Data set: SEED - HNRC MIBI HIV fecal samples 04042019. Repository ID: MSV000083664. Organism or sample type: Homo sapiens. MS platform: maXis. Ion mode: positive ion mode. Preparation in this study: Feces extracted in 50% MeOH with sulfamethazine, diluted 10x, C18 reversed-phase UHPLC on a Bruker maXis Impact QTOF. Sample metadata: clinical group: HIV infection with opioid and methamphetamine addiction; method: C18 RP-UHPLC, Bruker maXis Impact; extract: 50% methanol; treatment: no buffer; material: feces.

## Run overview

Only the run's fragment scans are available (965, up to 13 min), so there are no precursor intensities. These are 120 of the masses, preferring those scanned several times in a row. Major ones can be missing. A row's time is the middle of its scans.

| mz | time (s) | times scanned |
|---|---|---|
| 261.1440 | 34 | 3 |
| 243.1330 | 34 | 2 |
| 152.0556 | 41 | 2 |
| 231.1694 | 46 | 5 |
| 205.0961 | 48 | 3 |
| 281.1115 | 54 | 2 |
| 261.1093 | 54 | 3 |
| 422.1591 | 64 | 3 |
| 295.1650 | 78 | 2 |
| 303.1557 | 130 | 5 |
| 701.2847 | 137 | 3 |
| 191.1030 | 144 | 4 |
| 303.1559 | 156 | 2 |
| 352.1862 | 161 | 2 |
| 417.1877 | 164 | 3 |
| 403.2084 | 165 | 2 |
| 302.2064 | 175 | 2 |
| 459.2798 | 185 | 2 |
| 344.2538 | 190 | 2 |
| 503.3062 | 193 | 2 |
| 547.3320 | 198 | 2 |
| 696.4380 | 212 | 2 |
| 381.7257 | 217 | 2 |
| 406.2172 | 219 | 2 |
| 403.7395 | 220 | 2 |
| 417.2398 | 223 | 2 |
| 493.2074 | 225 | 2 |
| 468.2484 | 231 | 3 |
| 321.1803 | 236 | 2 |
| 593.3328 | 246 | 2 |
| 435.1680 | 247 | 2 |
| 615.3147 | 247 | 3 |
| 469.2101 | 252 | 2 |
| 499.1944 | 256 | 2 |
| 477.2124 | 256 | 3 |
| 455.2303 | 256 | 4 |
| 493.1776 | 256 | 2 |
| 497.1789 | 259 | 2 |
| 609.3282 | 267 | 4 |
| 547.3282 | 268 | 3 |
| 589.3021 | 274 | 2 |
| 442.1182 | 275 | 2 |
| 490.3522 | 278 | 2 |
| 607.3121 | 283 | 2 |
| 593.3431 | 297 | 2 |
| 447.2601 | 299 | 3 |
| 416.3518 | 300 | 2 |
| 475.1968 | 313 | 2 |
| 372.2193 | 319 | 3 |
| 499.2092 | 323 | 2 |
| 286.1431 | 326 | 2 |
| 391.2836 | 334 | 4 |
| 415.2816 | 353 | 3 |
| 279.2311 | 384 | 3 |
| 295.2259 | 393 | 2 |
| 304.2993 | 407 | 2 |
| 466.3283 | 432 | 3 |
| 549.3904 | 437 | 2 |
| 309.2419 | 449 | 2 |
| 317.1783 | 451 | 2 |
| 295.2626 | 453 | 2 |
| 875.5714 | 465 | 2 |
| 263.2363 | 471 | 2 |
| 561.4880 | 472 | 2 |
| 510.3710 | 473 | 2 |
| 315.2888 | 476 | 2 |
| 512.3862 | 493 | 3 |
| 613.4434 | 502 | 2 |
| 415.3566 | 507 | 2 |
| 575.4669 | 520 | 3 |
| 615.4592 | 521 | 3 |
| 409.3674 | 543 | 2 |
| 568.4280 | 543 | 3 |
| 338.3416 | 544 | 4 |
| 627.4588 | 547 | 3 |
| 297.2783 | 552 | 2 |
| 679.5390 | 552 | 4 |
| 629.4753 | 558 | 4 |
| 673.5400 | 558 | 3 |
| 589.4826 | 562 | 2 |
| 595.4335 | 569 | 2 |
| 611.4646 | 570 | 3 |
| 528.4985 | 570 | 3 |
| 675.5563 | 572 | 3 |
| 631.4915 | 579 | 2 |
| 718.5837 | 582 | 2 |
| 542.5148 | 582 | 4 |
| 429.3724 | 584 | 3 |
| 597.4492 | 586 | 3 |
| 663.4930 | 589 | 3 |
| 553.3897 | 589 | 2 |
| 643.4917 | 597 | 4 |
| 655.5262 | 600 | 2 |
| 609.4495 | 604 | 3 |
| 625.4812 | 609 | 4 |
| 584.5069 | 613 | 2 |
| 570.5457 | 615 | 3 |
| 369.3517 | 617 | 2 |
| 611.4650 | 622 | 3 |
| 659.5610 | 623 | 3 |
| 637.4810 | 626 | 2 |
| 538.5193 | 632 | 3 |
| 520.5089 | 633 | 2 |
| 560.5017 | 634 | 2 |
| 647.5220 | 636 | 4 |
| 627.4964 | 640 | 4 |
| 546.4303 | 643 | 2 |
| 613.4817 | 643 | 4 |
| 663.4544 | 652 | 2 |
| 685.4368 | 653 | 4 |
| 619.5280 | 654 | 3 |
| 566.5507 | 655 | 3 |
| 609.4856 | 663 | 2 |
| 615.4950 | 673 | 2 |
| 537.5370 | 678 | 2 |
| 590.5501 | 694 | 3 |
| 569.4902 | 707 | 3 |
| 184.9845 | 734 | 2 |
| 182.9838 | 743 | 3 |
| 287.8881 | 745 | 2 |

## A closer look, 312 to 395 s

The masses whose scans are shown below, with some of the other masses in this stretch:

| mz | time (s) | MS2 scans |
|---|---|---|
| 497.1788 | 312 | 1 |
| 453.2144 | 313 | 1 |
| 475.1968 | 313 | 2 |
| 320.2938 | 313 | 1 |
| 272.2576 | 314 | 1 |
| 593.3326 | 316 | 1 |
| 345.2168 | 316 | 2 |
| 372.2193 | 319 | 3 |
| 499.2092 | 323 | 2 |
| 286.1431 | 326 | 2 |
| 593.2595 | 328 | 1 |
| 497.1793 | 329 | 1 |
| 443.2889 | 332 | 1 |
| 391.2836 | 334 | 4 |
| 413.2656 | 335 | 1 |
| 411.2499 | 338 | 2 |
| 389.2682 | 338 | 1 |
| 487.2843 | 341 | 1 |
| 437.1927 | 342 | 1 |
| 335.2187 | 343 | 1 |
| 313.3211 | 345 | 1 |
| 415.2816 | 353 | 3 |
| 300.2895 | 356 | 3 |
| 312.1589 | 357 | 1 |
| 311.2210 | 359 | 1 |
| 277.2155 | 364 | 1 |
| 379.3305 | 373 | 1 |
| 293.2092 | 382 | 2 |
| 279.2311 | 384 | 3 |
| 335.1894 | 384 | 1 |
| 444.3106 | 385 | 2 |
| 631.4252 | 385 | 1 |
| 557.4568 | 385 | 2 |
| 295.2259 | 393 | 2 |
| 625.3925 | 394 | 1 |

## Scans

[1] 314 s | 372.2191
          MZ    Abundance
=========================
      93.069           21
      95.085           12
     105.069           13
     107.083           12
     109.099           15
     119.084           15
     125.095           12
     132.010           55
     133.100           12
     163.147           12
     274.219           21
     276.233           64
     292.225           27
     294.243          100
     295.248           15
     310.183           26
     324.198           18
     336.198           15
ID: Ion formula probably C19H34NO4S+. This scan alone may not settle the call.
Assigned peaks: 324.198: C18H30NO2S+ (loss of CH4O2); 310.183: C17H28NO2S+ (loss of C2H6O2); 292.225: C18H30NO2+ (loss of CH4O2S); 274.219: C15H32NOS+ (loss of C4H2O3); 163.147: C12H19+; 133.100: C10H13+; 132.010: C4H6NO2S+; 125.095: C8H13O+; 119.084: C9H11+; 109.099: C8H13+; 105.069: C8H9+; 95.085: C7H11+; 93.069: C7H9+

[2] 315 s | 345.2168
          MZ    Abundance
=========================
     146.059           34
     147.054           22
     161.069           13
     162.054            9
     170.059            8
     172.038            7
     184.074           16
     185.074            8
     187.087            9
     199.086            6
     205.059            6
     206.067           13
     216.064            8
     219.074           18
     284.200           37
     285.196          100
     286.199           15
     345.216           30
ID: Ion C20H29N2O3+, likely [M+H]+ of C20H28N2O3; structure open.

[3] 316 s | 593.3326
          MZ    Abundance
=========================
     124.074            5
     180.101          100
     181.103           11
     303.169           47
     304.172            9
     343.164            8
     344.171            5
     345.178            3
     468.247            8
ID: Tentatively Urobilinogen, CCC1=C(C)C(Cc2[nH]c(Cc3[nH]c(CC4NC(=O)C(C)=C4CC)c(C)c3CCC(=O)O)c(CCC(=O)O)c2C)NC1=O (C33H44N4O6, [M+H]+). Likely class: Tetrapyrroles and derivatives.
Assigned peaks: 344.171: C22H22N3O+; 343.164: C19H23N2O4+; 303.169: C17H23N2O3+; 180.101: C10H14NO2+; 124.074: C7H10NO+
Chance of each structure for C33H44N4O6 [M+H]+: Urobilinogen, CCC1=C(C)C(Cc2[nH]c(Cc3[nH]c(CC4NC(=O)C(C)=C4CC)c(C)c3CCC(=O)O)c(CCC(=O)O)c2C)NC1=O (0.65); CCC1=C(C)C(Cc2[nH]c(Cc3[nH]c(CC4NC(=O)C(CC)=C4C)c(C)c3CCC(=O)O)c(CCC(=O)O)c2C)NC1=O (0.06); other (0.29)

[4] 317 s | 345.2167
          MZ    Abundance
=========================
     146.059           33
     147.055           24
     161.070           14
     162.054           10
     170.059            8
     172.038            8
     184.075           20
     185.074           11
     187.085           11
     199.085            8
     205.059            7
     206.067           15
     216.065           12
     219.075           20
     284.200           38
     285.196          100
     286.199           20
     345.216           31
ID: Ion C20H29N2O3+, likely [M+H]+ of C20H28N2O3; structure open.
Assigned peaks: 345.216: C20H29N2O3+ precursor; 284.200: C19H26NO+ (loss of CH3NO2); 219.075: C11H11N2O3+; 216.065: C12H10NO3+; 206.067: C10H10N2O3+•; 205.059: C10H9N2O3+; 199.085: C12H11N2O+; 187.085: C11H11N2O+; 184.075: C12H10NO+; 172.038: C10H6NO2+; 170.059: C11H8NO+; 162.054: C9H8NO2+; 161.070: C9H9N2O+; 147.055: C8H7N2O+; 146.059: C9H8NO+

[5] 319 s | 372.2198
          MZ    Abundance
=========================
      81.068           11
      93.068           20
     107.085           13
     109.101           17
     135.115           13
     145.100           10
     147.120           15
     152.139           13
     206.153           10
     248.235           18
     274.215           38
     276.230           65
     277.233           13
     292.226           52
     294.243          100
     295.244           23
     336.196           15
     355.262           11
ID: The ion is C19H34NO4S+.
Assigned peaks: 336.196: C19H30NO2S+ (loss of 2 H2O); 276.230: C18H30NO+ (loss of CH4O3S); 274.215: C18H28NO+; 248.235: C17H30N+; 206.153: C13H20NO+; 145.100: C11H13+; 135.115: C10H15+; 109.101: C8H13+; 107.085: C8H11+; 93.068: C7H9+

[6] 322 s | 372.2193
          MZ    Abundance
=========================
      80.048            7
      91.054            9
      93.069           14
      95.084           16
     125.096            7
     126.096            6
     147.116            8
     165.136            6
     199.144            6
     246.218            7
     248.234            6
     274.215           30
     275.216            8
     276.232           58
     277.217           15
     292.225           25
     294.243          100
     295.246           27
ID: The ion is C19H34NO4S+. This scan alone may not settle the call.

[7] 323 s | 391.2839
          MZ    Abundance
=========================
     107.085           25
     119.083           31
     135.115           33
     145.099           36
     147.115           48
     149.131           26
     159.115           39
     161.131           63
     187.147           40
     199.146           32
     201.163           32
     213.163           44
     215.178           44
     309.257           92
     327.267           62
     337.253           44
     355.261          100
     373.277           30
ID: [M+H]+, C24H38O4, CC(CCC(=O)O)C1CCC2C3CCC4CC(O)CCC4(C)C3CC(=O)C12C, 12-Ketolithocholic acid [level 2].
Assigned peaks: 355.261: C24H35O2+ (loss of 2 H2O); 327.267: C23H35O+ (loss of CH2O2 + H2O); 215.178: C16H23+; 213.163: C16H21+; 199.146: C15H19+; 187.147: C14H19+; 161.131: C12H17+; 159.115: C12H15+; 149.131: C11H17+; 147.115: C11H15+; 135.115: C10H15+; 107.085: C8H11+

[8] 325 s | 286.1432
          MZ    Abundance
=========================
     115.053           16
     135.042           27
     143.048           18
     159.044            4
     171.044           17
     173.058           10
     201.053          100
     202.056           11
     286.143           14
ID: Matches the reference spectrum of Piperine. Formula C17H19NO3, ion [M+H]+, structure O=C(C=CC=Cc1ccc2c(c1)OCO2)N1CCCCC1.
Assigned peaks: 286.143: C17H20NO3+ precursor; 201.053: C12H9O3+ (loss of C5H11N); 173.058: C11H9O2+; 171.044: C11H7O2+; 143.048: C10H7O+; 135.042: C8H7O2+; 115.053: C9H7+

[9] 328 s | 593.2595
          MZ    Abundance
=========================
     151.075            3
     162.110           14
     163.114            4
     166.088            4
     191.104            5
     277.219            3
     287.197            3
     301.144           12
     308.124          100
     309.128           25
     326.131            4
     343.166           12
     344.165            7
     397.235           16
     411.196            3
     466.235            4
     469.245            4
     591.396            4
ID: Comes out with scan 8, and the two masses fit one molecule, C17H19NO3, as [M+H]+ there and [2M+Na]+ here. The ion is then C34H38N2NaO6+.
Assigned peaks: 466.235: C31H32NO3+; 397.235: C25H33O4+; 301.144: C21H19NO+•; 191.104: C12H15O2+

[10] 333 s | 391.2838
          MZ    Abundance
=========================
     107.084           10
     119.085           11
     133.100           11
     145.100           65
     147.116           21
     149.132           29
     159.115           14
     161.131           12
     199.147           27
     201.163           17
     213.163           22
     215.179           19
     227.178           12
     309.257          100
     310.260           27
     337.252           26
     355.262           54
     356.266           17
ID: C24H38O4, seen as [M+H]+. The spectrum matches 12-Ketolithocholic acid, C(CC(=O)O)C(C)C1CCC2C3CCC4CC(O)CCC4(C)C3CC(=O)C12C (MSI level 2).
Assigned peaks: 355.262: C24H35O2+ (loss of 2 H2O); 227.178: C17H23+; 201.163: C15H21+; 199.147: C15H19+; 161.131: C12H17+; 159.115: C12H15+; 149.132: C11H17+; 147.116: C11H15+; 145.100: C11H13+; 133.100: C10H13+; 119.085: C9H11+; 107.084: C8H11+

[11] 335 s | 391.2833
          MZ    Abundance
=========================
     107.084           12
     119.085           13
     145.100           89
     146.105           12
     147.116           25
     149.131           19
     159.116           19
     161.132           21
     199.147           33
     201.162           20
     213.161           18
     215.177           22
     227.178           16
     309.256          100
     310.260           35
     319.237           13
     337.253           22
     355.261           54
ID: Neutral formula C24H38O4 ([M+H]+); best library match 12-Ketolithocholic acid, SMILES CC(CCC(=O)O)C1CCC2C3CCC4CC(O)CCC4(C)C3CC(=O)C12C.
Assigned peaks: 355.261: C24H35O2+ (loss of 2 H2O); 309.256: C23H33+; 227.178: C17H23+; 215.177: C16H23+; 213.161: C16H21+; 201.162: C15H21+; 199.147: C15H19+; 161.132: C12H17+; 159.116: C12H15+; 149.131: C11H17+; 147.116: C11H15+; 145.100: C11H13+; 119.085: C9H11+; 107.084: C8H11+

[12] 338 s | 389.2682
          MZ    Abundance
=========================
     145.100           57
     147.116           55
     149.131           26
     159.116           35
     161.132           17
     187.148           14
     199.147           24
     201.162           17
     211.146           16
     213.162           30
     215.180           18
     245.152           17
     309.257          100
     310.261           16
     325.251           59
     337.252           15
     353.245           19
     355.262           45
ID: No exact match. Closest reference: 12-Ketolithocholic acid, CC(CCC(=O)O)C1CCC2C3CCC4CC(O)CCC4(C)C3CC(=O)C12C ([M+H]+ 391.2843), shifted by -2.0157 (-H2). Ion C24H37O4+, neutral C24H36O4. Reads as two fewer hydrogens (one more ring or double bond). Treat the relationship as a lead only.
Assigned peaks: 353.245: C24H33O2+ (loss of 2 H2O); 325.251: C23H33O+ (loss of CH2O2 + H2O); 309.257: C23H33+ (loss of CH4O4); 245.152: C16H21O2+; 213.162: C16H21+; 211.146: C16H19+; 201.162: C15H21+; 199.147: C15H19+; 161.132: C12H17+; 159.116: C12H15+; 149.131: C11H17+; 147.116: C11H15+; 145.100: C11H13+

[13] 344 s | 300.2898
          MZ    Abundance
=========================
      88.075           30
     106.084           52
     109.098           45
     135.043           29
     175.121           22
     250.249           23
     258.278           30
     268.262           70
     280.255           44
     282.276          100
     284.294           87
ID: The ion is C18H38NO2+.
Assigned peaks: 282.276: C18H36NO+ (loss of H2O); 268.262: C17H34NO+ (loss of CH4O); 258.278: C16H36NO+ (loss of C2H2O); 106.084: C4H12NO2+; 88.075: C4H10NO+
Chance of each structure for C18H37NO2 [M+H]+: 3-dehydro-sphinganine, CCCCCCCCCCCCCCCC(=O)C(N)CO (0.14); other (0.86)

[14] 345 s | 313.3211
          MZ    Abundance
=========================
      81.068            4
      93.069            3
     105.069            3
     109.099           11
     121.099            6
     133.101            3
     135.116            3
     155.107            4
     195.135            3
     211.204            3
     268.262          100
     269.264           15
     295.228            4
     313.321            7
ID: Likely N-[3-(dimethylamino)propyl]tetradecanamide, CCCCCCCCCCCCCC(=O)NCCCN(C)C or a close isomer (C19H40N2O, [M+H]+). Likely class: Fatty Acyls.
Assigned peaks: 313.321: C19H41N2O+ precursor; 268.262: C17H34NO+ (loss of C2H7N); 121.099: C9H13+; 109.099: C8H13+; 81.068: C6H9+

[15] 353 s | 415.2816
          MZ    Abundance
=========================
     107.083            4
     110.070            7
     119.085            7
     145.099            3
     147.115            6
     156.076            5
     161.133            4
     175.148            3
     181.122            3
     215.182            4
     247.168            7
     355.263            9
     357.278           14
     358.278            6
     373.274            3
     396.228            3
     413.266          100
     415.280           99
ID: The ion is C24H40NaO4+. This scan alone may not settle the call.

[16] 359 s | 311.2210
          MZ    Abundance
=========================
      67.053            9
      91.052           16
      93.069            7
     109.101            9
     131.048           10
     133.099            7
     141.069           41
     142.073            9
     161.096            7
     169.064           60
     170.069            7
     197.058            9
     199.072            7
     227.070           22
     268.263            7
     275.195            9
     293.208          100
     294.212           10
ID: Ion C18H31O4+, likely [M+H]+ of C18H30O4; structure open.
Assigned peaks: 293.208: C18H29O3+ (loss of H2O); 141.069: C11H9+; 133.099: C10H13+; 131.048: C9H7O+; 109.101: C8H13+; 93.069: C7H9+

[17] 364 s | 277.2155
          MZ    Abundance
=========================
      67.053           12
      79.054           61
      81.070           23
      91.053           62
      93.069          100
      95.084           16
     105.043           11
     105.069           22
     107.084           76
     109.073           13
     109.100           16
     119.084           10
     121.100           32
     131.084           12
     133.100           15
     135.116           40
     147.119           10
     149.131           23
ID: The ion is C18H29O2+. Likely class: Fatty Acyls.
Assigned peaks: 149.131: C11H17+; 135.116: C10H15+; 133.100: C10H13+; 131.084: C10H11+; 121.100: C9H13+; 119.084: C9H11+; 109.100: C8H13+; 107.084: C8H11+; 105.069: C8H9+; 93.069: C7H9+; 91.053: C7H7+; 81.070: C6H9+; 79.054: C6H7+; 67.053: C5H7+

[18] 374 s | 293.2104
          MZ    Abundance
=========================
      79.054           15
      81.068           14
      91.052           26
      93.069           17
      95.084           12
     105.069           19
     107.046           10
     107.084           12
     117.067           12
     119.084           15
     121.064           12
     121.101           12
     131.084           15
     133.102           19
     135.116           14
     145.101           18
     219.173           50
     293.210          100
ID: The ion is C18H29O3+.
Assigned peaks: 293.210: C18H29O3+ precursor; 219.173: C15H23O+ (loss of C3H6O2); 145.101: C11H13+; 135.116: C10H15+; 131.084: C10H11+; 121.064: C8H9O+; 119.084: C9H11+; 107.084: C8H11+; 105.069: C8H9+; 95.084: C7H11+; 93.069: C7H9+; 81.068: C6H9+; 79.054: C6H7+

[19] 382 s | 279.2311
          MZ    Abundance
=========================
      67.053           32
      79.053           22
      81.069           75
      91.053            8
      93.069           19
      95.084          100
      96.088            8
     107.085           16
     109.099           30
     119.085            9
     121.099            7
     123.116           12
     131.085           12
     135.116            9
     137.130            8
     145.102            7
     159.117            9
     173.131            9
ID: The ion is C18H31O2+. Likely class: Fatty Acyls.
Assigned peaks: 135.116: C10H15+; 131.085: C10H11+; 123.116: C9H15+; 121.099: C9H13+; 119.085: C9H11+; 109.099: C8H13+; 107.085: C8H11+; 95.084: C7H11+; 93.069: C7H9+; 91.053: C7H7+; 81.069: C6H9+; 79.053: C6H7+; 67.053: C5H7+

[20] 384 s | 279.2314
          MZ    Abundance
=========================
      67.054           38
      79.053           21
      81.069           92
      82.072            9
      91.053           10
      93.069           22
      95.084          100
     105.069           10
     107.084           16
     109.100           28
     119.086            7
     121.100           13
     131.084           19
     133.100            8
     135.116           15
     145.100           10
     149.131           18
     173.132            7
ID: The ion is C18H31O2+. Likely class: Fatty Acyls.
Assigned peaks: 149.131: C11H17+; 145.100: C11H13+; 135.116: C10H15+; 133.100: C10H13+; 131.084: C10H11+; 121.100: C9H13+; 109.100: C8H13+; 107.084: C8H11+; 105.069: C8H9+; 95.084: C7H11+; 93.069: C7H9+; 91.053: C7H7+; 81.069: C6H9+; 79.053: C6H7+; 67.054: C5H7+

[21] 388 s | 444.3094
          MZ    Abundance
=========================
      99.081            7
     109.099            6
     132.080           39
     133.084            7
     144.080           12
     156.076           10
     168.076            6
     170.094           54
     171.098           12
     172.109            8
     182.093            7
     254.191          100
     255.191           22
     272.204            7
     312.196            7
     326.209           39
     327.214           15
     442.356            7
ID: Fragments with one fitting formula: 144.080 C10H10N+, 132.080 C9H10N+. Formula: undetermined. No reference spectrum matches.

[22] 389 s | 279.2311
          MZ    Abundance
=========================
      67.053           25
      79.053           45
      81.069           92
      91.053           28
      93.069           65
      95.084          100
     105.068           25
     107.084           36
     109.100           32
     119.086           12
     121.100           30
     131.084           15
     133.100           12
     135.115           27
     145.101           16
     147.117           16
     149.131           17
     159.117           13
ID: Ion formula probably C18H31O2+.
Assigned peaks: 149.131: C11H17+; 145.101: C11H13+; 135.115: C10H15+; 133.100: C10H13+; 131.084: C10H11+; 121.100: C9H13+; 109.100: C8H13+; 107.084: C8H11+; 105.068: C8H9+; 95.084: C7H11+; 93.069: C7H9+; 91.053: C7H7+; 81.069: C6H9+; 79.053: C6H7+; 67.053: C5H7+

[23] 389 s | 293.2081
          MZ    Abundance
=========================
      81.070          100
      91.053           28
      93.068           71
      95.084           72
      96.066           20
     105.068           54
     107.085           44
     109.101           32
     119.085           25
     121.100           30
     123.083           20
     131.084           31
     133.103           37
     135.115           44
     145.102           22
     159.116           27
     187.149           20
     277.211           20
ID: The ion is C18H29O3+.
Assigned peaks: 159.116: C12H15+; 135.115: C10H15+; 131.084: C10H11+; 121.100: C9H13+; 119.085: C9H11+; 109.101: C8H13+; 107.085: C8H11+; 95.084: C7H11+; 93.068: C7H9+; 91.053: C7H7+; 81.070: C6H9+

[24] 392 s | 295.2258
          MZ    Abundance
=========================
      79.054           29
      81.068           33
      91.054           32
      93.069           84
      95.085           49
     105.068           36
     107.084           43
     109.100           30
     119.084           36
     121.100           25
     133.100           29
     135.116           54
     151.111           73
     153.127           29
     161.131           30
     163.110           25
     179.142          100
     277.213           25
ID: Ion C18H31O3+, likely [M+H]+ of C18H30O3; structure open.
Assigned peaks: 277.213: C18H29O2+ (loss of H2O); 179.142: C12H19O+; 163.110: C11H15O+; 161.131: C12H17+; 151.111: C10H15O+; 135.116: C10H15+; 133.100: C10H13+; 121.100: C9H13+; 119.084: C9H11+; 109.100: C8H13+; 107.084: C8H11+; 105.068: C8H9+; 95.085: C7H11+; 93.069: C7H9+; 91.054: C7H7+; 81.068: C6H9+; 79.054: C6H7+

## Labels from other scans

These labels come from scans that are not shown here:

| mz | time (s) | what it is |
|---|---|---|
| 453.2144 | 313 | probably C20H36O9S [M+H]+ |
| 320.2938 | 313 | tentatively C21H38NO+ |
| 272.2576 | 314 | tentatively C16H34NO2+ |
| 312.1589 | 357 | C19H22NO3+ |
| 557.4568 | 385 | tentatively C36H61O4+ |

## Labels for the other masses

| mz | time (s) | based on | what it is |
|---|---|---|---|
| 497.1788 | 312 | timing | probably [M+2Na-H]+ of the molecule that gives 453.2144 (C20H36O9S) |
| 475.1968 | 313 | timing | probably [M+Na]+ of the molecule that gives 453.2144 (C20H36O9S) |
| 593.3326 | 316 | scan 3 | tentatively Urobilinogen, C33H44N4O6 [M+H]+ |
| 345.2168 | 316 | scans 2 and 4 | probably C20H28N2O3 [M+H]+ |
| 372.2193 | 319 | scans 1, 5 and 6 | tentatively C19H34NO4S+ |
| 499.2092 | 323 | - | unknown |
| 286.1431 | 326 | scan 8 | putatively Piperine, C17H19NO3 [M+H]+ |
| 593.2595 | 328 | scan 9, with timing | probably [2M+Na]+ of the molecule that gives 286.1431 (putatively Piperine) |
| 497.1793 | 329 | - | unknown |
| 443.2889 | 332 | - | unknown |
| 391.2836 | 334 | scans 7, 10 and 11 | putatively 12-Ketolithocholic acid, C24H38O4 [M+H]+ |
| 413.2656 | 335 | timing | probably [M+Na]+ of the molecule that gives 391.2836 (putatively 12-Ketolithocholic acid) |
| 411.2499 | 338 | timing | probably [M+Na]+ of the molecule that gives 389.2682 (C24H36O4) |
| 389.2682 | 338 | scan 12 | probably C24H36O4 [M+H]+ |
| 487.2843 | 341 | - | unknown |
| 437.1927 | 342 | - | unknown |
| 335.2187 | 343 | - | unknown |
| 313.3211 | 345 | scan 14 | likely N-[3-(dimethylamino)propyl]tetradecanamide or an isomer, C19H40N2O [M+H]+, usually a lab contaminant |
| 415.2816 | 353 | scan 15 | probably C24H40NaO4+ |
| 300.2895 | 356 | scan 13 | C18H38NO2+ |
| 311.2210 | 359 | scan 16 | probably C18H30O4 [M+H]+ |
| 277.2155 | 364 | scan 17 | C18H29O2+ |
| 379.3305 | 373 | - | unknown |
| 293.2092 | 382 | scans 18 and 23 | C18H29O3+ |
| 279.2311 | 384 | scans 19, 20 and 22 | C18H31O2+ |
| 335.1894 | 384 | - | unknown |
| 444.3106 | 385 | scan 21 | unknown |
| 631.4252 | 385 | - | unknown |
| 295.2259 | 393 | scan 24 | probably C18H30O3 [M+H]+ |
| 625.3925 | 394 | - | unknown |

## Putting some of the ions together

- At 313 s, 3 masses probably come from one molecule, C20H36O9S: 453.2144 [M+H]+, 475.1968 [M+Na]+ and 497.1788 [M+2Na-H]+.
- At 326 s, 2 masses probably come from one molecule, putatively Piperine (C17H19NO3): 286.1431 [M+H]+ and 593.2595 [2M+Na]+.
- At 334 s, 2 masses probably come from one molecule, putatively 12-Ketolithocholic acid (C24H38O4): 391.2836 [M+H]+ and 413.2656 [M+Na]+.
- At 338 s, 2 masses probably come from one molecule, C24H36O4: 389.2682 [M+H]+ and 411.2499 [M+Na]+.